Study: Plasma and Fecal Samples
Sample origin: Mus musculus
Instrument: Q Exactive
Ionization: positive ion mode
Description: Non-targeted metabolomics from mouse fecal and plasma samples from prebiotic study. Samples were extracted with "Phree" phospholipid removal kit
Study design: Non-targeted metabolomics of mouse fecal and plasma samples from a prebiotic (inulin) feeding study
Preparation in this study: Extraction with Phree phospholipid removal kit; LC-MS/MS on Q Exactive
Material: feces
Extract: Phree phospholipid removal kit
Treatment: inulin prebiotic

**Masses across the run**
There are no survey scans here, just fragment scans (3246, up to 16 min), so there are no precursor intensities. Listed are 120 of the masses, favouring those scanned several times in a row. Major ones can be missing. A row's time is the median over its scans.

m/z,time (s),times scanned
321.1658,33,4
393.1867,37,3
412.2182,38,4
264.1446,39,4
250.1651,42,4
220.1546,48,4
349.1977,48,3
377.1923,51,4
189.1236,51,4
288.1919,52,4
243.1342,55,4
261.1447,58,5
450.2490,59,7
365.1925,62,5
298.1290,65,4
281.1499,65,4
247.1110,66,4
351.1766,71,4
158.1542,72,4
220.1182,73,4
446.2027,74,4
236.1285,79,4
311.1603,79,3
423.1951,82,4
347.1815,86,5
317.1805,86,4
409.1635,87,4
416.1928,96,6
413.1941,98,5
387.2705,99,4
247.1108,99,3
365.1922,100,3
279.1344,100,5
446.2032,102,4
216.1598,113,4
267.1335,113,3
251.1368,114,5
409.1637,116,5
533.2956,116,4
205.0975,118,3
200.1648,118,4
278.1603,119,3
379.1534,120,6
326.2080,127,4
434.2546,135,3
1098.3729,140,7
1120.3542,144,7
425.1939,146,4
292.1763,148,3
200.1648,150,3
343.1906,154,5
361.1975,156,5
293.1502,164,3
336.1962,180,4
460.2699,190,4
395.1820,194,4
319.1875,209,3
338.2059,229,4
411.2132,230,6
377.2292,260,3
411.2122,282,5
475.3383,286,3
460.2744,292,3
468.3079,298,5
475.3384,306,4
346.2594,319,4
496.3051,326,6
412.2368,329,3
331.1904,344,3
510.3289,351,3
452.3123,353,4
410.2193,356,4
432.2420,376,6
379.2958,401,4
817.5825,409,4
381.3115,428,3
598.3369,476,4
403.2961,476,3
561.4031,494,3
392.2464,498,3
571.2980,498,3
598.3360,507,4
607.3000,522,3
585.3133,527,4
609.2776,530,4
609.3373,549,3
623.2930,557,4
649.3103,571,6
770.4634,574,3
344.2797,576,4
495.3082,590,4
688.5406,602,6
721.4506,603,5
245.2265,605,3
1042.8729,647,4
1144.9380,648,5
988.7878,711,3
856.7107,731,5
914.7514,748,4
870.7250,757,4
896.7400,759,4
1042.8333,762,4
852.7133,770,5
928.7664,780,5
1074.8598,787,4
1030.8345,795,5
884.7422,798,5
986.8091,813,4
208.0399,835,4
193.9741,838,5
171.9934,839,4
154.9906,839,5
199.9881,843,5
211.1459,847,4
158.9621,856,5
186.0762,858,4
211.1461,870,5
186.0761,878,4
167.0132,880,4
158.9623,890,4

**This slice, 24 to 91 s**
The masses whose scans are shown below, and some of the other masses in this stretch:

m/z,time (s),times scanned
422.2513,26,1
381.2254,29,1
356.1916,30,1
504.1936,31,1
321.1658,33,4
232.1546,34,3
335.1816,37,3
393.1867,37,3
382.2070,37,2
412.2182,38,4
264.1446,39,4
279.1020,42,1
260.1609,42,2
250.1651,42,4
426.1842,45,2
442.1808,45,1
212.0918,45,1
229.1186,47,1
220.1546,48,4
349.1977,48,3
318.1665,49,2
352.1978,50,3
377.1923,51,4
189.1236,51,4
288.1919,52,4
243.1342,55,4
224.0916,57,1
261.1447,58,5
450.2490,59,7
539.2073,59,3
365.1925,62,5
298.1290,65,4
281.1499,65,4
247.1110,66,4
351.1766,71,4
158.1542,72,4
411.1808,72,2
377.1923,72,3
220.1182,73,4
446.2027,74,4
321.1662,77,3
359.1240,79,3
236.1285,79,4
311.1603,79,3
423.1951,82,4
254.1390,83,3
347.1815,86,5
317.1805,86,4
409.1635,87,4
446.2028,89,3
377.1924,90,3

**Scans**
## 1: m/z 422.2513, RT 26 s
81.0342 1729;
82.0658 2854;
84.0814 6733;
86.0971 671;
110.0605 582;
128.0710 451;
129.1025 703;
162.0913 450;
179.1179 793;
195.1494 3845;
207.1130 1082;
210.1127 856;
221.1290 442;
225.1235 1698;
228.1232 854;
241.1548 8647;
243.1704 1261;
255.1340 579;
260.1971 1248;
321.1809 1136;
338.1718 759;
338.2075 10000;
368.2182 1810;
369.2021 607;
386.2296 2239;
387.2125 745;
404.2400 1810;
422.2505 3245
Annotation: Ion C18H36N3O8+, likely [M+H]+ of C18H35N3O8; structure open. Class: Carboxylic acids and derivatives.
Peaks: 422.2505 C18H36N3O8+ precursor; 404.2400 C18H34N3O7+; 387.2125 C18H31N2O7+; 386.2296 C18H32N3O6+; 369.2021 C18H29N2O6+; 368.2182 C18H30N3O5+; 338.2075 C17H28N3O4+; 338.1718 C16H24N3O5+; 321.1809 C17H25N2O4+; 260.1971 C12H26N3O3+; 243.1704 C12H23N2O3+; 241.1548 C12H21N2O3+; 228.1232 C11H18NO4+; 225.1235 C11H17N2O3+; 221.1290 C12H17N2O2+; 210.1127 C11H16NO3+; 207.1130 C11H15N2O2+; 195.1494 C11H19N2O+; 179.1179 C10H15N2O+; 162.0913 C10H12NO+; 129.1025 C6H13N2O+; 128.0710 C6H10NO2+; 110.0605 C6H8NO+; 86.0971 C5H12N+; 84.0814 C5H10N+; 82.0658 C5H8N+; 81.0342 C5H5O+

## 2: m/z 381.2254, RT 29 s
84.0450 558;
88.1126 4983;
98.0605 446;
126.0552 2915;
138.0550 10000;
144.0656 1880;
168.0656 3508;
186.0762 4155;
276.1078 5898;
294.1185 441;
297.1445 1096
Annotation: Fragments with one fitting formula: 144.0656 C6H10NO3+, 126.0552 C6H8NO2+, 88.1126 C5H14N+, 84.0450 C4H6NO+.

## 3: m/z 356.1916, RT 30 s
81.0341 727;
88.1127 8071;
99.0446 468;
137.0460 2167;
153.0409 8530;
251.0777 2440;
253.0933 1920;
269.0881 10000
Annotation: Fragments with one fitting formula: 137.0460 C5H5N4O+, 88.1127 C5H14N+, 81.0341 C5H5O+.

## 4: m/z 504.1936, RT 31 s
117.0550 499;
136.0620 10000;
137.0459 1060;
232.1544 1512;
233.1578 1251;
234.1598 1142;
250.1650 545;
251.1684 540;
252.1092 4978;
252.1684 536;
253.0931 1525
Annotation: Best ion formula, uncertain: C18H34NO15+. A better scan would help confirm this. Some main peaks are unassigned, so the spectrum may be mixed.

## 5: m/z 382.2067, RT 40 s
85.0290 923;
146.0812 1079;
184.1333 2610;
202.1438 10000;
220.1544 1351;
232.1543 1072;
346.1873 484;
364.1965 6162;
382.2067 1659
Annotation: Ion C16H32NO9+, likely [M+H]+ of C16H31NO9; structure open. Class: Organooxygen compounds.
Peaks: 382.2067 C16H32NO9+ precursor; 364.1965 C16H30NO8+; 346.1873 C16H28NO7+; 232.1543 C11H22NO4+; 220.1544 C10H22NO4+; 202.1438 C10H20NO3+; 184.1333 C10H18NO2+; 146.0812 C6H12NO3+; 85.0290 C4H5O2+

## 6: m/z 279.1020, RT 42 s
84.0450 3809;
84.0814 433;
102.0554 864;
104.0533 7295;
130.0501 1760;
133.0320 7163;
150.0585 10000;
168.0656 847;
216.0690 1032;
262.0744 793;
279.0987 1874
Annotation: Putatively gamma-Glutamylmethionine (C10H18N2O5S, [M+H]+): CSCCC(NC(=O)CCC(N)C(=O)O)C(=O)O.
Peaks: 279.0987 C10H19N2O5S+ precursor; 262.0744 C10H16NO5S+; 216.0690 C9H14NO3S+; 168.0656 C8H10NO3+; 150.0585 C5H12NO2S+ (piece *NC(CCSC)C(=O)O); 133.0320 C5H9O2S+ (piece *C(CCSC)C(=O)O); 130.0501 C5H8NO3+ (piece *C(=O)CCC(N)C(=O)O); 104.0533 C4H10NS+; 102.0554 C4H8NO2+ (piece *CCC(N)C(=O)O); 84.0450 C4H6NO+

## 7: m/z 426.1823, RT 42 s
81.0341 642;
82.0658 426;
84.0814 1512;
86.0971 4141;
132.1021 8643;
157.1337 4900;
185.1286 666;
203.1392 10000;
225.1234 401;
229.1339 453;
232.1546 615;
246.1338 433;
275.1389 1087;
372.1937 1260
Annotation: Fragments with one fitting formula: 132.1021 C6H14NO2+, 86.0971 C5H12N+, 84.0814 C5H10N+, 81.0341 C5H5O+. Possible markers: 86.0971 (leucine or isoleucine immonium), 84.0814 (lysine or pipecolate immonium).

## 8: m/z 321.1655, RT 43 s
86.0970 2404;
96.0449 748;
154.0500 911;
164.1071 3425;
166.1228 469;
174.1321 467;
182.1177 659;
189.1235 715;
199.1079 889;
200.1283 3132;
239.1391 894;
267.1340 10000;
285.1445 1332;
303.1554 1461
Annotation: Ion C13H25N2O7+, likely [M+H]+ of C13H24N2O7; structure open.
Peaks: 303.1554 C13H23N2O6+; 285.1445 C13H21N2O5+; 267.1340 C13H19N2O4+; 239.1391 C12H19N2O3+; 200.1283 C10H18NO3+; 199.1079 C9H15N2O3+; 189.1235 C8H17N2O3+; 182.1177 C10H16NO2+; 166.1228 C10H16NO+; 164.1071 C10H14NO+; 154.0500 C7H8NO3+; 96.0449 C5H6NO+; 86.0970 C5H12N+

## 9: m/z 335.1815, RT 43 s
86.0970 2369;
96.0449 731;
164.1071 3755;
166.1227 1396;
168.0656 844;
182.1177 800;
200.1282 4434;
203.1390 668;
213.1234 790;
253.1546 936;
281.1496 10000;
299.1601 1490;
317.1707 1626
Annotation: Ion C14H27N2O7+, likely [M+H]+ of C14H26N2O7; structure open.
Peaks: 317.1707 C14H25N2O6+; 299.1601 C14H23N2O5+; 281.1496 C14H21N2O4+; 253.1546 C13H21N2O3+; 213.1234 C10H17N2O3+; 203.1390 C9H19N2O3+; 200.1282 C10H18NO3+; 182.1177 C10H16NO2+; 168.0656 C8H10NO3+; 166.1227 C10H16NO+; 164.1071 C10H14NO+; 96.0449 C5H6NO+; 86.0970 C5H12N+

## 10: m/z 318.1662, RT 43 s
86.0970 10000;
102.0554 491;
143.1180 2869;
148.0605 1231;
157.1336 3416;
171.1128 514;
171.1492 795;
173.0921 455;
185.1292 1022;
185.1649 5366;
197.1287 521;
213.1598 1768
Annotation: Ion C13H24N3O6+, likely [M+H]+ of C13H23N3O6; structure open. Class: Polypeptides.
Peaks: 213.1598 C11H21N2O2+; 197.1287 C10H17N2O2+; 185.1649 C10H21N2O+; 185.1292 C9H17N2O2+; 173.0921 C7H13N2O3+; 171.1492 C9H19N2O+; 171.1128 C8H15N2O2+; 157.1336 C8H17N2O+; 148.0605 C5H10NO4+; 143.1180 C7H15N2O+; 102.0554 C4H8NO2+; 86.0970 C5H12N+

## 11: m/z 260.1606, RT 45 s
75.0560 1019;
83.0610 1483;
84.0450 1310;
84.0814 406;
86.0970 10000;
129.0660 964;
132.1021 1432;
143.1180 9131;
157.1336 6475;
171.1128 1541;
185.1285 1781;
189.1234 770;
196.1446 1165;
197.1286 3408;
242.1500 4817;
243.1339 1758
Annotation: Ion C11H22N3O4+, likely [M+H]+ of C11H21N3O4; structure open. Class: Carboxylic acids and derivatives.
Peaks: 243.1339 C11H19N2O4+; 242.1500 C11H20N3O3+; 197.1286 C10H17N2O2+; 196.1446 C10H18N3O+; 189.1234 C8H17N2O3+; 185.1285 C9H17N2O2+; 171.1128 C8H15N2O2+; 157.1336 C8H17N2O+; 143.1180 C7H15N2O+; 132.1021 C6H14NO2+; 129.0660 C5H9N2O2+; 86.0970 C5H12N+; 84.0814 C5H10N+; 84.0450 C4H6NO+; 83.0610 C4H7N2+; 75.0560 C2H7N2O+

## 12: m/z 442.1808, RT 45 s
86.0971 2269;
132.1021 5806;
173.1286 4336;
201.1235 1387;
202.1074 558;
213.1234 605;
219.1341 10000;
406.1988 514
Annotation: Fragments with one fitting formula: 132.1021 C6H14NO2+, 86.0971 C5H12N+. Possible markers: 86.0971 (leucine or isoleucine immonium). Ranked ion formulas (unconfirmed): C23H28N3O4S+ 0.10.

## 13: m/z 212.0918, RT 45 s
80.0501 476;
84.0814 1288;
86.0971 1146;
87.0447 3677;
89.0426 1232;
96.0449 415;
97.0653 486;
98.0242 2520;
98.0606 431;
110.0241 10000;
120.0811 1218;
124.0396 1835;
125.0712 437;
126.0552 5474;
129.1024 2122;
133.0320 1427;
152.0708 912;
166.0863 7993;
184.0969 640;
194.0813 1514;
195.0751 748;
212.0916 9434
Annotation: Ion formula C10H14NO4+; adduct and structure open.
Peaks: 212.0916 C10H14NO4+ precursor; 194.0813 C10H12NO3+; 184.0969 C9H14NO3+; 166.0863 C9H12NO2+; 152.0708 C8H10NO2+; 126.0552 C6H8NO2+; 124.0396 C6H6NO2+; 120.0811 C8H10N+; 110.0241 C5H4NO2+; 98.0606 C5H8NO+; 98.0242 C4H4NO2+; 97.0653 C6H9O+; 96.0449 C5H6NO+; 87.0447 C4H7O2+; 84.0814 C5H10N+; 80.0501 C5H6N+

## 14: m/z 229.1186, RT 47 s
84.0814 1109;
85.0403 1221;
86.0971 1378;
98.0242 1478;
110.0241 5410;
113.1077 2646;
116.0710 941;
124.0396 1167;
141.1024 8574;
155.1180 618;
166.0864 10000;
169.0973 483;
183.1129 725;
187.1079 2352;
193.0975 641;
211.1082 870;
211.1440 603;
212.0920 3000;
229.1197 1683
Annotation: Ion formula C10H17N2O4+; adduct and structure open.
Peaks: 229.1197 C10H17N2O4+ precursor; 212.0920 C10H14NO4+; 211.1082 C10H15N2O3+; 193.0975 C10H13N2O2+; 187.1079 C8H15N2O3+; 183.1129 C9H15N2O2+; 169.0973 C8H13N2O2+; 166.0864 C9H12NO2+; 155.1180 C8H15N2O+; 141.1024 C7H13N2O+; 124.0396 C6H6NO2+; 116.0710 C5H10NO2+; 113.1077 C6H13N2+; 110.0241 C5H4NO2+; 98.0242 C4H4NO2+; 86.0971 C5H12N+; 85.0403 C3H5N2O+; 84.0814 C5H10N+

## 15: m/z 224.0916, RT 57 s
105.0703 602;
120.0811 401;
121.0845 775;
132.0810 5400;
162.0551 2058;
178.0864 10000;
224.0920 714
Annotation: [M+H]+ of C11H13NO4; best candidate, uncertain: 2-(carboxymethylamino)-3-phenylpropanoic acid, O=C(O)CNC(Cc1ccccc1)C(=O)O. Class: Carboxylic acids and derivatives.
Candidates for C11H13NO4 [M+H]+, with the chance of each: 2-(carboxymethylamino)-3-phenylpropanoic acid, O=C(O)CNC(Cc1ccccc1)C(=O)O: 0.51; something else: 0.49
Peaks: 224.0920 C11H14NO4+ precursor; 178.0864 C10H12NO2+; 162.0551 C9H8NO2+; 132.0810 C9H10N+; 120.0811 C8H10N+; 105.0703 C8H9+

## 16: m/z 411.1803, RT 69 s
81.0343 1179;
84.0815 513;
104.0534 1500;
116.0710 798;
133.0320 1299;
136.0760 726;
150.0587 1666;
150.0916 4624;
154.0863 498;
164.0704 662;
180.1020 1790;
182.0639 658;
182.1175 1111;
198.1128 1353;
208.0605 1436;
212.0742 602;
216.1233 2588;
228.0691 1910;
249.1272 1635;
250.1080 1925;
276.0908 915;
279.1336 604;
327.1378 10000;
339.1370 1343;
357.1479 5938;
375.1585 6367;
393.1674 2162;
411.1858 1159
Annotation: Best ion formula, uncertain: C16H31N2O8S+.
Peaks: 375.1585 C16H27N2O6S+; 357.1479 C16H25N2O5S+; 339.1370 C16H23N2O4S+; 327.1378 C15H23N2O4S+; 279.1336 C14H19N2O4+; 276.0908 C11H18NO5S+; 250.1080 C13H16NO4+; 249.1272 C10H21N2O3S+; 216.1233 C10H18NO4+; 212.0742 C10H14NO2S+; 208.0605 C10H10NO4+; 198.1128 C10H16NO3+; 182.1175 C10H16NO2+; 182.0639 C9H12NOS+; 180.1020 C10H14NO2+; 164.0704 C9H10NO2+; 154.0863 C8H12NO2+; 150.0916 C9H12NO+; 150.0587 C5H12NO2S+; 136.0760 C8H10NO+; 133.0320 C5H9O2S+; 116.0710 C5H10NO2+; 104.0534 C4H10NS+; 84.0815 C5H10N+; 81.0343 C5H5O+

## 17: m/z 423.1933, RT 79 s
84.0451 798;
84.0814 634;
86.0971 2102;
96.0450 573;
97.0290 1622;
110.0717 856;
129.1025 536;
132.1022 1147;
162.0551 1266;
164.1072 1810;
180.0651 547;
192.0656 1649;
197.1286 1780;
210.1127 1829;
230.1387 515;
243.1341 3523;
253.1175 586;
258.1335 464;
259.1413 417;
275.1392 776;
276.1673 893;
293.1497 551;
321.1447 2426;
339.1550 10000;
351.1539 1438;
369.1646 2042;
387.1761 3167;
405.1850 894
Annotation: Fragments with one fitting formula: 164.1072 C10H14NO+, 132.1022 C6H14NO2+, 129.1025 C6H13N2O+, 110.0717 C5H8N3+, 97.0290 C5H5O2+, 96.0450 C5H6NO+, 86.0971 C5H12N+, 84.0814 C5H10N+, 84.0451 C4H6NO+. Possible markers: 86.0971 (leucine or isoleucine immonium).

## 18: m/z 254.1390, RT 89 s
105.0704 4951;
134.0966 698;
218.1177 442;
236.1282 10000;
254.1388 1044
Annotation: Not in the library, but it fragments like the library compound (OCC(O)C(O)C(O)CNCCc1ccccc1) offset by -2.0157 = -H2. (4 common, 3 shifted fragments) Ion C13H20NO4+, neutral C13H19NO4. Probably two fewer hydrogens (one more ring or double bond); the site is not known.
Peaks: 254.1388 C13H20NO4+ precursor; 236.1282 C13H18NO3+; 218.1177 C13H16NO2+; 134.0966 C9H12N+; 105.0704 C8H9+

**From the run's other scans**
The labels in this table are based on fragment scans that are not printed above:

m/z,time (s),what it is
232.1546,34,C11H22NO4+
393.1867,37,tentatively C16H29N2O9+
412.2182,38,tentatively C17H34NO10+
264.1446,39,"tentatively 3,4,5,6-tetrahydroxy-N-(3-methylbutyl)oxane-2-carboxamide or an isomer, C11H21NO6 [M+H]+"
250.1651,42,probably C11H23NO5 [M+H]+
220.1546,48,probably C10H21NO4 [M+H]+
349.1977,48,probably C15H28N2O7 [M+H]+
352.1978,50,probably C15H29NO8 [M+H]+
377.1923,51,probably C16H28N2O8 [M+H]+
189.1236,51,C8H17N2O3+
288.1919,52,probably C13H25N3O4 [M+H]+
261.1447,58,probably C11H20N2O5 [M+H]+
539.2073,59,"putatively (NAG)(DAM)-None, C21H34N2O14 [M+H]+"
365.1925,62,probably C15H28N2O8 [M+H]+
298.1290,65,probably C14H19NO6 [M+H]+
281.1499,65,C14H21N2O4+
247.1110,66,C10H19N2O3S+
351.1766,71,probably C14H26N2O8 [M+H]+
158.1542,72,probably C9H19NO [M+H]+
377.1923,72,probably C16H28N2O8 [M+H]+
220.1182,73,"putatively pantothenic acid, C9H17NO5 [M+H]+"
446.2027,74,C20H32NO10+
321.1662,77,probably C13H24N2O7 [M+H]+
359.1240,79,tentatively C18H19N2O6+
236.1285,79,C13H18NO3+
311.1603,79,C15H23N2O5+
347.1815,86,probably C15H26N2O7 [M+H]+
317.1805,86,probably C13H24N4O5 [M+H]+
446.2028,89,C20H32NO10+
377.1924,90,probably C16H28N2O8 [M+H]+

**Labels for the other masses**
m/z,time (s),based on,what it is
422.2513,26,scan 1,probably C18H35N3O8 [M+H]+
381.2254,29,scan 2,not assigned
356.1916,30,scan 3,not assigned
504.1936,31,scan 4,tentatively C18H34NO15+ (the spectrum may be mixed)
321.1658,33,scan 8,probably C13H24N2O7 [M+H]+
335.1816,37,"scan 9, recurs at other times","probably C14H26N2O7 [M+H]+ (perhaps background, or a peak's tail)"
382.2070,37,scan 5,probably C16H31NO9 [M+H]+
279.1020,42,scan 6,"putatively gamma-Glutamylmethionine, C10H18N2O5S [M+H]+"
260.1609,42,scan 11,probably C11H21N3O4 [M+H]+
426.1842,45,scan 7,not assigned
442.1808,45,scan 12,not assigned
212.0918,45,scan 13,C10H14NO4+
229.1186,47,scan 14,C10H17N2O4+
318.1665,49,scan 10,probably C13H23N3O6 [M+H]+
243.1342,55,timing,probably [M+H-H2O]+ of the molecule that gives 261.1447 (C11H20N2O5)
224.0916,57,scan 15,"tentatively 2-(carboxymethylamino)-3-phenylpropanoic acid, C11H13NO4 [M+H]+"
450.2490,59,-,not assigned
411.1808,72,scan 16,tentatively C16H31N2O8S+
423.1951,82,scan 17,not assigned
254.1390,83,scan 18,C13H20NO4+
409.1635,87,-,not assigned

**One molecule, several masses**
- At 58 s, 2 masses probably come from one molecule, C11H20N2O5: 261.1447 [M+H]+ and 243.1342 [M+H-H2O]+.